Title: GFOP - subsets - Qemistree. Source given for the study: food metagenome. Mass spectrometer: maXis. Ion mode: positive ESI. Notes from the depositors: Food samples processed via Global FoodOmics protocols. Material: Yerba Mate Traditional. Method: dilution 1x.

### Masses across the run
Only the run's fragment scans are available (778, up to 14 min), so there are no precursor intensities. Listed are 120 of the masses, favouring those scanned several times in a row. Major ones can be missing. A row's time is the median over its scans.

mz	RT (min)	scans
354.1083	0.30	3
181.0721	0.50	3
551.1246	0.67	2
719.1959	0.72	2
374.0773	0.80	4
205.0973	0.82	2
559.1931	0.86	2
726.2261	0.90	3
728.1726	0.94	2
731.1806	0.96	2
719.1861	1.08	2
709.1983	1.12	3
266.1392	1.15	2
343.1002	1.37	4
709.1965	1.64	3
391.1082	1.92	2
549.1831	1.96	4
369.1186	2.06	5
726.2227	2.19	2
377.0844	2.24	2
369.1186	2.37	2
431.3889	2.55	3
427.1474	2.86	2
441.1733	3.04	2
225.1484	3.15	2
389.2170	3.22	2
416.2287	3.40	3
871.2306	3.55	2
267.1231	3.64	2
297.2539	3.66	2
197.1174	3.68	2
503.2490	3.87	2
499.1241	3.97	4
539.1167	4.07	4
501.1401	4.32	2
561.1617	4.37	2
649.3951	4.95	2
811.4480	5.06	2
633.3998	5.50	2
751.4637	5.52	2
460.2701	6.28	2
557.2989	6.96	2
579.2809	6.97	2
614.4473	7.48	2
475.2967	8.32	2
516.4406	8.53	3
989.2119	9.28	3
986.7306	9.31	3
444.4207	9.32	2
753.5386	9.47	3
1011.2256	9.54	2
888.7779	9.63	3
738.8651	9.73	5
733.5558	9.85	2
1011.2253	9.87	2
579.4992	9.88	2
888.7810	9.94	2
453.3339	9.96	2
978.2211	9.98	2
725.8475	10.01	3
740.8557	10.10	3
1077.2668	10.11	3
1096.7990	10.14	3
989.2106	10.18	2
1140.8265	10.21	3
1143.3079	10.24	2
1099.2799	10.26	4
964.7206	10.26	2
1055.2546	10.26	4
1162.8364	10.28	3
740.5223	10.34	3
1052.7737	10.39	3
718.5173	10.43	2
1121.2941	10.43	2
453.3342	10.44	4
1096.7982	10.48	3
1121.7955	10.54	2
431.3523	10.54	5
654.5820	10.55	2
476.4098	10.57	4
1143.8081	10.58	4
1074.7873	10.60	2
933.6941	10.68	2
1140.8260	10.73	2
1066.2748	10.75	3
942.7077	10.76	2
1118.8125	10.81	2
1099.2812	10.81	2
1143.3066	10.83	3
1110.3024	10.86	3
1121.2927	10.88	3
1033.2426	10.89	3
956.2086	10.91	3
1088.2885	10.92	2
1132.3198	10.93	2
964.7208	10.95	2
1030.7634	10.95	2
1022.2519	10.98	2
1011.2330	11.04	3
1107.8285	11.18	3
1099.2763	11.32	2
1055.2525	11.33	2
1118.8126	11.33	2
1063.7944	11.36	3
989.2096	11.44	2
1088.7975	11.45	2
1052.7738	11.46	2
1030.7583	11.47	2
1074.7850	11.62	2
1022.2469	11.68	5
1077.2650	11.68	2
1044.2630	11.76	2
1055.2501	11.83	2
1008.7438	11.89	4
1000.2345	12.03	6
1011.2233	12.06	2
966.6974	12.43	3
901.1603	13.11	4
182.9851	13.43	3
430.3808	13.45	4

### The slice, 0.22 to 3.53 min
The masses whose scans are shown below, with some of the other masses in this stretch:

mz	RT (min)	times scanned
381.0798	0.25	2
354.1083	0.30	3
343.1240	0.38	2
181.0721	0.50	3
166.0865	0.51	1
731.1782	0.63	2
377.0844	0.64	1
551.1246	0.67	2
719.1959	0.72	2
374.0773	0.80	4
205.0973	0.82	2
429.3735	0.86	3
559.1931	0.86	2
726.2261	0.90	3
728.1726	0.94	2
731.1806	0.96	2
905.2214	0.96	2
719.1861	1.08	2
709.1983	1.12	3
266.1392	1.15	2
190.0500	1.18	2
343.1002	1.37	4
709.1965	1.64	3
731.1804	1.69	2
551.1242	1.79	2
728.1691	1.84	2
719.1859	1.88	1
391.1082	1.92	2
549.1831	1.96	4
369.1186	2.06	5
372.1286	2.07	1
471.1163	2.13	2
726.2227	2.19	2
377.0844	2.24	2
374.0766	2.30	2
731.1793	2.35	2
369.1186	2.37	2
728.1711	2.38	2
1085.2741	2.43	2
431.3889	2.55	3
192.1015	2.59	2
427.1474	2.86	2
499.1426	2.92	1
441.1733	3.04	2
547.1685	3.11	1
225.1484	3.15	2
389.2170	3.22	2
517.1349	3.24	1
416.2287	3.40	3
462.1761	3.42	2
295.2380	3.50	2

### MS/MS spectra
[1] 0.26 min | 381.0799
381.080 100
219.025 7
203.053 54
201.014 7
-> Likely formula C15H18O10 ([M+Na]+, ion C15H18NaO10+). Confidence 0.75.
Peak assignments: m/z 203.053 C6H12NaO6+ | m/z 381.080 C15H18NaO10+ precursor

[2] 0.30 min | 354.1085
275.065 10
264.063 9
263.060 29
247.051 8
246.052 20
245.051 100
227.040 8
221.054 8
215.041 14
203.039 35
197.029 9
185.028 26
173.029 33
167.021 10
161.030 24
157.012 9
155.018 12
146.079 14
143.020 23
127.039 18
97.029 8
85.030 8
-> Fragments with one fitting formula: 127.039 C6H7O3+, 97.029 C5H5O2+.

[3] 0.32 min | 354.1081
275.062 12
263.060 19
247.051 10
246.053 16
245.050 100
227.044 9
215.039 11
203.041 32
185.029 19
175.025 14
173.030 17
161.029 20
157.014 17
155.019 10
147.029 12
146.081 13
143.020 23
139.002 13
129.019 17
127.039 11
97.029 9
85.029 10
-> Fragments with one fitting formula: 147.029 C5H7O5+, 146.081 C6H12NO3+, 127.039 C6H7O3+, 85.029 C4H5O2+.

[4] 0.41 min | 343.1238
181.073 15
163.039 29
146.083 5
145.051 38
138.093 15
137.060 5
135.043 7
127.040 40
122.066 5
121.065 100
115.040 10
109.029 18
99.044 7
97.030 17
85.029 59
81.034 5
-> Likely formula C12H22O11 ([M+H]+, ion C12H23O11+). Confidence 0.81.
Peak assignments: m/z 81.034 C5H5O+ | m/z 85.029 C4H5O2+ | m/z 99.044 C5H7O2+ | m/z 109.029 C6H5O2+ | m/z 115.040 C5H7O3+ | m/z 121.065 C8H9O+ | m/z 127.040 C6H7O3+ | m/z 135.043 C8H7O2+ | m/z 137.060 C8H9O2+ | m/z 163.039 C9H7O3+

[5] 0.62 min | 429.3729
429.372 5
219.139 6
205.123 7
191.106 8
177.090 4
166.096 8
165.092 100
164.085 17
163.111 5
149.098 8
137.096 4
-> Likely formula C29H48O2 ([M+H]+, ion C29H49O2+). Confidence 0.73. Likely class: Prenol lipids.
Peak assignments: m/z 137.096 C9H13O+ | m/z 163.111 C11H15O+ | m/z 165.092 C10H13O2+ | m/z 191.106 C12H15O2+ | m/z 205.123 C13H17O2+ | m/z 219.139 C14H19O2+ | m/z 429.372 C29H49O2+ precursor

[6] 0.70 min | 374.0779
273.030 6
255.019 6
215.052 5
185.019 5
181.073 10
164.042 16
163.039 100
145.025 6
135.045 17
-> Candidate ion formulas, none certain: C15H15F3N3O3S+, score 0.90. Top candidate: [M+H]+ of C15H14F3N3O3S.

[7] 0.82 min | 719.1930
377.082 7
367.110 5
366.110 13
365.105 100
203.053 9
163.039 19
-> Candidate ion formulas, none certain: C28H41NaO18P+, score 0.53. Top candidate: [M+Na]+ of C28H41O18P. Under C28H41NaO18P+: fragment formulas: 365.105 C12H22NaO11+, 203.053 C6H12NaO6+, 163.039 C9H7O3+.

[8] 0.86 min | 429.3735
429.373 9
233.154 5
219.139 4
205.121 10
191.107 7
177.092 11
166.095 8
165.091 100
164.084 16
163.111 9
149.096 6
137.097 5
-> Likely formula C29H48O2 ([M+H]+, ion C29H49O2+). Confidence 0.74. Likely class: Prenol lipids.
Peak assignments: m/z 137.097 C9H13O+ | m/z 149.096 C10H13O+ | m/z 163.111 C11H15O+ | m/z 164.084 C10H12O2+• | m/z 165.091 C10H13O2+ | m/z 177.092 C11H13O2+ | m/z 191.107 C12H15O2+ | m/z 219.139 C14H19O2+ | m/z 233.154 C15H21O2+ | m/z 429.373 C29H49O2+ precursor

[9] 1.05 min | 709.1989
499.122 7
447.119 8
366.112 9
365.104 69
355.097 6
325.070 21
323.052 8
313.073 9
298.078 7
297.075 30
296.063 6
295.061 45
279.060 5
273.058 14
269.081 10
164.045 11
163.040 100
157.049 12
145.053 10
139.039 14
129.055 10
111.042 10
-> Likely formula C32H36O18 ([M+H]+, ion C32H37O18+).

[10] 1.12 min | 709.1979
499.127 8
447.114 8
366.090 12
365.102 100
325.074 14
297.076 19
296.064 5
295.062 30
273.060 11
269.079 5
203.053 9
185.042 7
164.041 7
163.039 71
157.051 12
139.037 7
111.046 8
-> Likely Chlorogenic Acid, O=C(C=Cc1ccc(O)c(O)c1)OC1CC(O)(C(=O)O)CC(O)C1O (C16H18O9, [2M+H]+). Confidence 0.75. Likely class: Cinnamic acids and derivatives. This ion alone may not settle the call.
Peak assignments: m/z 157.051 C7H9O4+ | m/z 163.039 C9H7O3+ caffeoyl acylium | m/z 273.060 C11H13O8+ | m/z 297.076 C17H13O5+ | m/z 365.102 C21H17O6+ | m/z 366.090 C24H14O4+• | m/z 447.114 C18H23O13+

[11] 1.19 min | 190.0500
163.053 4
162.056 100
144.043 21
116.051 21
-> Tentative composition C10H8NO3+. This spectrum alone may not be enough to confirm it. Confidence 0.66.
Peak assignments: m/z 162.056 C9H8NO2+
Chance of each structure for C10H7NO3 [M+H]+: 0.18 Kynurenic acid, O=C(O)c1cc(=O)c2ccccc2[nH]1 | 0.05 8-hydroxy-2-quinolinecarboxylic acid, O=C(O)c1ccc2cccc(O)c2n1 | 0.77 other

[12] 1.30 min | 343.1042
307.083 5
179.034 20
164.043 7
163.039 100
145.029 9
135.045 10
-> Tentatively Caffeic acid hexoside, O=C(C=Cc1ccc(O)c(O)c1)OC1OC(CO)C(O)C(O)C1O or a related isomer (C15H18O9, [M+H]+). Confidence 0.59. Likely class: Cinnamic acids and derivatives.
Peak assignments: m/z 135.045 C8H7O2+ | m/z 145.029 C9H5O2+ | m/z 163.039 C9H7O3+ | m/z 179.034 C9H7O4+

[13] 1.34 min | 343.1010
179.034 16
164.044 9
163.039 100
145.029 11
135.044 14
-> Tentatively Caffeic acid hexoside, O=C(C=Cc1ccc(O)c(O)c1)OC1OC(CO)C(O)C(O)C1O or a related isomer (C15H18O9, [M+H]+). Confidence 0.59. Likely class: Cinnamic acids and derivatives.
Peak assignments: m/z 135.044 C8H7O2+ | m/z 145.029 C9H5O2+ | m/z 163.039 C9H7O3+ | m/z 179.034 C9H7O4+

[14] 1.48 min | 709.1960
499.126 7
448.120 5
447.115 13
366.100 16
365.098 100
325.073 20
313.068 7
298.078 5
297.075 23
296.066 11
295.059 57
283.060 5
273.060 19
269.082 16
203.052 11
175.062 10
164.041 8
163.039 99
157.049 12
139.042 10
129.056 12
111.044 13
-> Likely formula C32H36O18 ([M+H]+, ion C32H37O18+).

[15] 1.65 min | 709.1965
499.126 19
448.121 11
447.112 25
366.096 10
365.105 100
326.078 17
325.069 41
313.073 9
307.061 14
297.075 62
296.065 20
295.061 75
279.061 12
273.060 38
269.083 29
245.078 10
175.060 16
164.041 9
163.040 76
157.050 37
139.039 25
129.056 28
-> Likely formula C32H36O18 ([M+H]+, ion C32H37O18+). Confidence 0.79.
Peak assignments: m/z 139.039 C7H7O3+ | m/z 157.050 C7H9O4+ | m/z 163.040 C9H7O3+ | m/z 175.060 C7H11O5+ | m/z 295.061 C17H11O5+ | m/z 297.075 C17H13O5+ | m/z 307.061 C18H11O5+ | m/z 326.078 C18H14O6+• | m/z 448.121 C18H24O13+• | m/z 499.126 C25H23O11+

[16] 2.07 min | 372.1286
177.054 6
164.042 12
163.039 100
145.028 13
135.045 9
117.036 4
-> Level 2: Chlorogenic Acid | C16H18O9 | [M+NH4]+ | O=C(C=Cc1ccc(O)c(O)c1)OC1CC(O)(C(=O)O)CC(O)C1O. (Organic oxygen compounds / Organooxygen compounds).
Peak assignments: m/z 145.028 C9H5O2+ | m/z 163.039 C9H7O3+ caffeoyl acylium

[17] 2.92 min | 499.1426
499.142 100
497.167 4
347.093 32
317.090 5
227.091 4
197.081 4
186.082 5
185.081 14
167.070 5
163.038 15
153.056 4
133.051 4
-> Ion formula C20H28NaO13+; adduct and structure open. This scan alone may not settle the call.

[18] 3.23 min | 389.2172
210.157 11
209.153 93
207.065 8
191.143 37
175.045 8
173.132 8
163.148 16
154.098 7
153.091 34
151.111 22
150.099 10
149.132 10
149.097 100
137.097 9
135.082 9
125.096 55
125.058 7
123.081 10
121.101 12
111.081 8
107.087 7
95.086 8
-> Likely formula C19H32O8 ([M+H]+, ion C19H33O8+). Confidence 0.98. Likely class: Fatty Acyls.
Peak assignments: m/z 95.086 C7H11+ | m/z 111.081 C7H11O+ | m/z 121.101 C9H13+ | m/z 123.081 C8H11O+ | m/z 125.096 C8H13O+ | m/z 149.097 C10H13O+ | m/z 149.132 C11H17+ | m/z 153.091 C9H13O2+ | m/z 163.148 C12H19+ | m/z 191.143 C13H19O+ | m/z 207.065 C11H11O4+

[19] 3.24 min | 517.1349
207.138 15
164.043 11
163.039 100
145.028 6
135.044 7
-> Isochlorogenic acid A, O=C(C=Cc1ccc(O)c(O)c1)OC1CC(O)(C(=O)O)CC(OC(=O)C=Cc2ccc(O)c(O)c2)C1O or a close isomer (C25H24O12, [M+H]+). Confidence 0.91. Likely class: Organooxygen compounds.
Peak assignments: m/z 135.044 C8H7O2+ | m/z 145.028 C9H5O2+ | m/z 163.039 C9H7O3+ | m/z 207.138 C13H19O2+
Chance of each structure for C25H24O12 [M+H]+: 0.20 Isochlorogenic acid A, O=C(C=Cc1ccc(O)c(O)c1)OC1CC(O)(C(=O)O)CC(OC(=O)C=Cc2ccc(O)c(O)c2)C1O | 0.17 3,4-di-O-caffeoylquinic acid, O=C(C=Cc1ccc(O)c(O)c1)OC1CC(O)(C(=O)O)CC(O)C1OC(=O)C=Cc1ccc(O)c(O)c1 | 0.13 Cynarin, O=C(C=Cc1ccc(O)c(O)c1)OC1CC(OC(=O)C=Cc2ccc(O)c(O)c2)(C(=O)O)CC(O)C1O | 0.06 1,4-Dicaffeoylquinic acid, O=C(C=Cc1ccc(O)c(O)c1)OC1C(O)CC(OC(=O)C=Cc2ccc(O)c(O)c2)(C(=O)O)CC1O | 0.44 other

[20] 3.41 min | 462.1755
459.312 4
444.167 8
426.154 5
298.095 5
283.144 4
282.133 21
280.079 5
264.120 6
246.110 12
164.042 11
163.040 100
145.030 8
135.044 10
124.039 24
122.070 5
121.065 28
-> Likely formula C23H27NO9 ([M+H]+, ion C23H28NO9+). Confidence 0.96. Likely class: Cinnamic acids and derivatives.
Peak assignments: m/z 121.065 C8H9O+ | m/z 124.039 C6H6NO2+ | m/z 135.044 C8H7O2+ | m/z 163.040 C9H7O3+ | m/z 282.133 C14H20NO5+ | m/z 426.154 C23H24NO7+ | m/z 444.167 C23H26NO8+

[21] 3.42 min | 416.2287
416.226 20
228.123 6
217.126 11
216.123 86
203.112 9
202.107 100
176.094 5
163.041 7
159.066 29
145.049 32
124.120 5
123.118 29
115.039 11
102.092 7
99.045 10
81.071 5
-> Likely formula C20H33NO8 ([M+H]+, ion C20H34NO8+). Confidence 0.92.
Peak assignments: m/z 102.092 C5H12NO+ | m/z 115.039 C5H7O3+ | m/z 123.118 C9H15+ | m/z 145.049 C6H9O4+ | m/z 159.066 C7H11O4+ | m/z 202.107 C9H16NO4+ | m/z 216.123 C10H18NO4+ | m/z 228.123 C11H18NO4+ | m/z 416.226 C20H34NO8+ precursor
Chance of each structure for C20H33NO8 [M+H]+: 0.21 COC(=O)CCC(=O)OC1CC(C)(C)N(CCOC(=O)CCC(=O)O)C(C)(C)C1 (in silico) | 0.79 other

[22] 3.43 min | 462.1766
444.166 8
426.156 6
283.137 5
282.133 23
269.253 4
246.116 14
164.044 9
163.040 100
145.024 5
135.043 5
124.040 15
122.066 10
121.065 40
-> Likely formula C23H27NO9 ([M+H]+, ion C23H28NO9+). Confidence 0.98. Likely class: Cinnamic acids and derivatives.
Peak assignments: m/z 121.065 C8H9O+ | m/z 124.040 C6H6NO2+ | m/z 163.040 C9H7O3+ | m/z 426.156 C23H24NO7+ | m/z 444.166 C23H26NO8+

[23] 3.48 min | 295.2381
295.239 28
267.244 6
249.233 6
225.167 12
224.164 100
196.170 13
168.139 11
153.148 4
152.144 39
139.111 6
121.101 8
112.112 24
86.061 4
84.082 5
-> Likely formula C17H30N2O2 ([M+H]+, ion C17H31N2O2+). Confidence 0.91.
Peak assignments: m/z 84.082 C5H10N+ | m/z 112.112 C7H14N+ | m/z 121.101 C9H13+ | m/z 152.144 C10H18N+ | m/z 168.139 C10H18NO+ | m/z 196.170 C12H22NO+ | m/z 224.164 C13H22NO2+ | m/z 249.233 C16H29N2+ | m/z 267.244 C16H31N2O+ | m/z 295.239 C17H31N2O2+ precursor

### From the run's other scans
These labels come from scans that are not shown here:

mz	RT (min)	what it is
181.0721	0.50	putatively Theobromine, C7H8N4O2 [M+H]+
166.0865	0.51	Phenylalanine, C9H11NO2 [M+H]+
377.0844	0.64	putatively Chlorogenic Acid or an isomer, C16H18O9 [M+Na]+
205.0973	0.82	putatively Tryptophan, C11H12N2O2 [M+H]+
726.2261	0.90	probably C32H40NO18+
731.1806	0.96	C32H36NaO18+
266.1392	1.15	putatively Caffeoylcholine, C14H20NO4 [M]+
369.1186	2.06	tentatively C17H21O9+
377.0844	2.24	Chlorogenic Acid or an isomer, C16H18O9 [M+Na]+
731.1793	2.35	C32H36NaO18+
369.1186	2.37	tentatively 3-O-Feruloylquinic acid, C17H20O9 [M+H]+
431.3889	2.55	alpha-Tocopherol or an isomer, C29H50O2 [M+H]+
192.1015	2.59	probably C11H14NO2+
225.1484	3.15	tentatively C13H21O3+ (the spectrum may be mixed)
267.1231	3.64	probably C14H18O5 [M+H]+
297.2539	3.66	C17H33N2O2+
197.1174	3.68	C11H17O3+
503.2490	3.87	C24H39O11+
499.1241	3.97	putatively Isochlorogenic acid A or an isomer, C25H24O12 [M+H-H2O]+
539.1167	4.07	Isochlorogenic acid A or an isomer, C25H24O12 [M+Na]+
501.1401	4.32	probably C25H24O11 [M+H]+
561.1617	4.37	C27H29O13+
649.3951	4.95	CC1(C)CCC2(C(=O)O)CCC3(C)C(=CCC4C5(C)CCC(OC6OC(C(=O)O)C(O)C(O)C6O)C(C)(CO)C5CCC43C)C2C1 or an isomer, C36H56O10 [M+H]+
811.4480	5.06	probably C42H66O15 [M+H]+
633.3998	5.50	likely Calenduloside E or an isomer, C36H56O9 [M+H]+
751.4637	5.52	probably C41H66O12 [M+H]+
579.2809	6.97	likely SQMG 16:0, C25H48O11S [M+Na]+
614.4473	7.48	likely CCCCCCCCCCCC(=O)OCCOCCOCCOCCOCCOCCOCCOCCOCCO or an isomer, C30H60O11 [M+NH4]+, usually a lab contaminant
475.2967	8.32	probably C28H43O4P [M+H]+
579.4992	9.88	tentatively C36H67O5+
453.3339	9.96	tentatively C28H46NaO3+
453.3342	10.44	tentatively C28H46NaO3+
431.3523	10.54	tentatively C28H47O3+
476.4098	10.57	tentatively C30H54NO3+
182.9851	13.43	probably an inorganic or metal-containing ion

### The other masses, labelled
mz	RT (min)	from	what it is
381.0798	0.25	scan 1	probably C15H18O10 [M+Na]+
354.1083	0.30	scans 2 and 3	not assigned
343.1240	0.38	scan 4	probably C12H22O11 [M+H]+
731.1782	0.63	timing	probably [2M+Na]+ of the molecule that gives 377.0844 (putatively Chlorogenic Acid or an isomer)
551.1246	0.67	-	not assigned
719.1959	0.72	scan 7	not assigned
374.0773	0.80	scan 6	not assigned
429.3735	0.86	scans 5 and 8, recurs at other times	probably C29H48O2 [M+H]+ (perhaps background, or a peak's tail)
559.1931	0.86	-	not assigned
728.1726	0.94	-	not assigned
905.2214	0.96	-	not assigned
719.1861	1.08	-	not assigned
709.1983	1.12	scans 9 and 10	likely Chlorogenic Acid, C16H18O9 [2M+H]+
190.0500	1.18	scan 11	tentatively C10H8NO3+
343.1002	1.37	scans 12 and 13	tentatively Caffeic acid hexoside or an isomer, C15H18O9 [M+H]+
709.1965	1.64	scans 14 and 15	probably C32H36O18 [M+H]+
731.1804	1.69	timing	probably [M+Na]+ of the molecule that gives 709.1965 (C32H36O18)
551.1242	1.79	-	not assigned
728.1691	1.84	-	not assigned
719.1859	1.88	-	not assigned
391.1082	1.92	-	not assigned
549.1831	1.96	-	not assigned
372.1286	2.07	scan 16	putatively Chlorogenic Acid, C16H18O9 [M+NH4]+
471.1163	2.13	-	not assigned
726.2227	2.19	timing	probably [2M+NH4]+ of the molecule that gives 377.0844 (Chlorogenic Acid or an isomer)
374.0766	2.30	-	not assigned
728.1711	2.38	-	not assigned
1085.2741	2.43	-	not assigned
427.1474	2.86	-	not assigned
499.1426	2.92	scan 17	probably C20H28NaO13+
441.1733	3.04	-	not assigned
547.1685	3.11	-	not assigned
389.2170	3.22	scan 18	probably C19H32O8 [M+H]+
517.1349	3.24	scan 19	Isochlorogenic acid A or an isomer, C25H24O12 [M+H]+
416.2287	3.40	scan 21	probably C20H33NO8 [M+H]+
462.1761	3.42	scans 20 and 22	probably C23H27NO9 [M+H]+
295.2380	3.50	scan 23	probably C17H30N2O2 [M+H]+
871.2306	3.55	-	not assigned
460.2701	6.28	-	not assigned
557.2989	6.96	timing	probably [M+H]+ of the molecule that gives 579.2809 (likely SQMG 16:0)
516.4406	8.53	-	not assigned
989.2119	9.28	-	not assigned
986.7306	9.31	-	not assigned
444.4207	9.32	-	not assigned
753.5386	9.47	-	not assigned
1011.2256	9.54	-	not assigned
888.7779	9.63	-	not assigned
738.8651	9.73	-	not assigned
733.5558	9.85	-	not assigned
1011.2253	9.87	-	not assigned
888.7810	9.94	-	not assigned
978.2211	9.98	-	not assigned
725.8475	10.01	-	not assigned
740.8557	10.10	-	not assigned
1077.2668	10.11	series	probably an ethoxylated polymer, one of a series 44.026 Da apart in neutral mass
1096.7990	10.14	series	probably an ethoxylated polymer, one of a series 44.026 Da apart in neutral mass
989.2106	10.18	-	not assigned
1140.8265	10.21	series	probably an ethoxylated polymer, one of a series 44.026 Da apart in neutral mass
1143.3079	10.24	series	probably an ethoxylated polymer, one of a series 44.026 Da apart in neutral mass
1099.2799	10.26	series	probably an ethoxylated polymer, one of a series 44.026 Da apart in neutral mass
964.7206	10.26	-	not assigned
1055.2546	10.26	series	probably an ethoxylated polymer, one of a series 44.026 Da apart in neutral mass
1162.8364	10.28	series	probably an ethoxylated polymer, one of a series 44.026 Da apart in neutral mass
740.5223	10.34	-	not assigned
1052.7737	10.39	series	probably an ethoxylated polymer, one of a series 44.026 Da apart in neutral mass
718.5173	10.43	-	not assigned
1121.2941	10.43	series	probably an ethoxylated polymer, one of a series 44.026 Da apart in neutral mass
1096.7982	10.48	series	probably an ethoxylated polymer, one of a series 44.026 Da apart in neutral mass
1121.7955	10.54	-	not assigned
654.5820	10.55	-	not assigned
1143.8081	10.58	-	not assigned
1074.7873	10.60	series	probably an ethoxylated polymer, one of a series 44.026 Da apart in neutral mass
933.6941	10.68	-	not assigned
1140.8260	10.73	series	probably an ethoxylated polymer, one of a series 44.026 Da apart in neutral mass
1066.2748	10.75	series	probably an ethoxylated polymer, one of a series 44.026 Da apart in neutral mass
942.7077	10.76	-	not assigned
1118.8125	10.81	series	probably an ethoxylated polymer, one of a series 44.026 Da apart in neutral mass
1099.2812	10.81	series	probably an ethoxylated polymer, one of a series 44.026 Da apart in neutral mass
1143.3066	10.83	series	probably an ethoxylated polymer, one of a series 44.026 Da apart in neutral mass
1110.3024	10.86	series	probably an ethoxylated polymer, one of a series 44.026 Da apart in neutral mass
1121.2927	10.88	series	probably an ethoxylated polymer, one of a series 44.026 Da apart in neutral mass
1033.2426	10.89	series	probably an ethoxylated polymer, one of a series 44.026 Da apart in neutral mass
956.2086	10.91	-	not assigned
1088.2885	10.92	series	probably an ethoxylated polymer, one of a series 44.026 Da apart in neutral mass
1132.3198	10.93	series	probably an ethoxylated polymer, one of a series 44.026 Da apart in neutral mass
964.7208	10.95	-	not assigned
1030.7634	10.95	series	probably an ethoxylated polymer, one of a series 44.026 Da apart in neutral mass
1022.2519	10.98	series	probably an ethoxylated polymer, one of a series 44.026 Da apart in neutral mass
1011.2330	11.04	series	probably an ethoxylated polymer, one of a series 44.026 Da apart in neutral mass
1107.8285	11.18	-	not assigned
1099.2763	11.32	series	probably an ethoxylated polymer, one of a series 44.026 Da apart in neutral mass
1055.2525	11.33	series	probably an ethoxylated polymer, one of a series 44.026 Da apart in neutral mass
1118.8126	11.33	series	probably an ethoxylated polymer, one of a series 44.026 Da apart in neutral mass
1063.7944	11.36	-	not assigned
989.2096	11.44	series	probably an ethoxylated polymer, one of a series 44.026 Da apart in neutral mass
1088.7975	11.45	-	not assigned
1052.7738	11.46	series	probably an ethoxylated polymer, one of a series 44.026 Da apart in neutral mass
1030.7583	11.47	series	probably an ethoxylated polymer, one of a series 44.026 Da apart in neutral mass
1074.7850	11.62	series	probably an ethoxylated polymer, one of a series 44.026 Da apart in neutral mass
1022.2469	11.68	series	probably an ethoxylated polymer, one of a series 44.026 Da apart in neutral mass
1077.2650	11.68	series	probably an ethoxylated polymer, one of a series 44.026 Da apart in neutral mass
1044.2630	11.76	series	probably an ethoxylated polymer, one of a series 44.026 Da apart in neutral mass
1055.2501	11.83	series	probably an ethoxylated polymer, one of a series 44.026 Da apart in neutral mass
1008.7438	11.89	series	probably an ethoxylated polymer, one of a series 44.026 Da apart in neutral mass
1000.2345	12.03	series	probably an ethoxylated polymer, one of a series 44.026 Da apart in neutral mass
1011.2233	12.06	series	probably an ethoxylated polymer, one of a series 44.026 Da apart in neutral mass
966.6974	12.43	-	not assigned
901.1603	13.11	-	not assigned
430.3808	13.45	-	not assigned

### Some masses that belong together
- At 0.64 min, 2 masses probably come from one molecule, putatively Chlorogenic Acid or an isomer (C16H18O9): 377.0844 [M+Na]+ and 731.1782 [2M+Na]+.
- At 1.64 min, 2 masses probably come from one molecule, C32H36O18: 709.1965 [M+H]+ and 731.1804 [M+Na]+.
- At 2.24 min, 2 masses probably come from one molecule, Chlorogenic Acid or an isomer (C16H18O9): 377.0844 [M+Na]+ and 726.2227 [2M+NH4]+.
- At 6.97 min, 2 masses probably come from one molecule, likely SQMG 16:0 (C25H48O11S): 579.2809 [M+Na]+ and 557.2989 [M+H]+.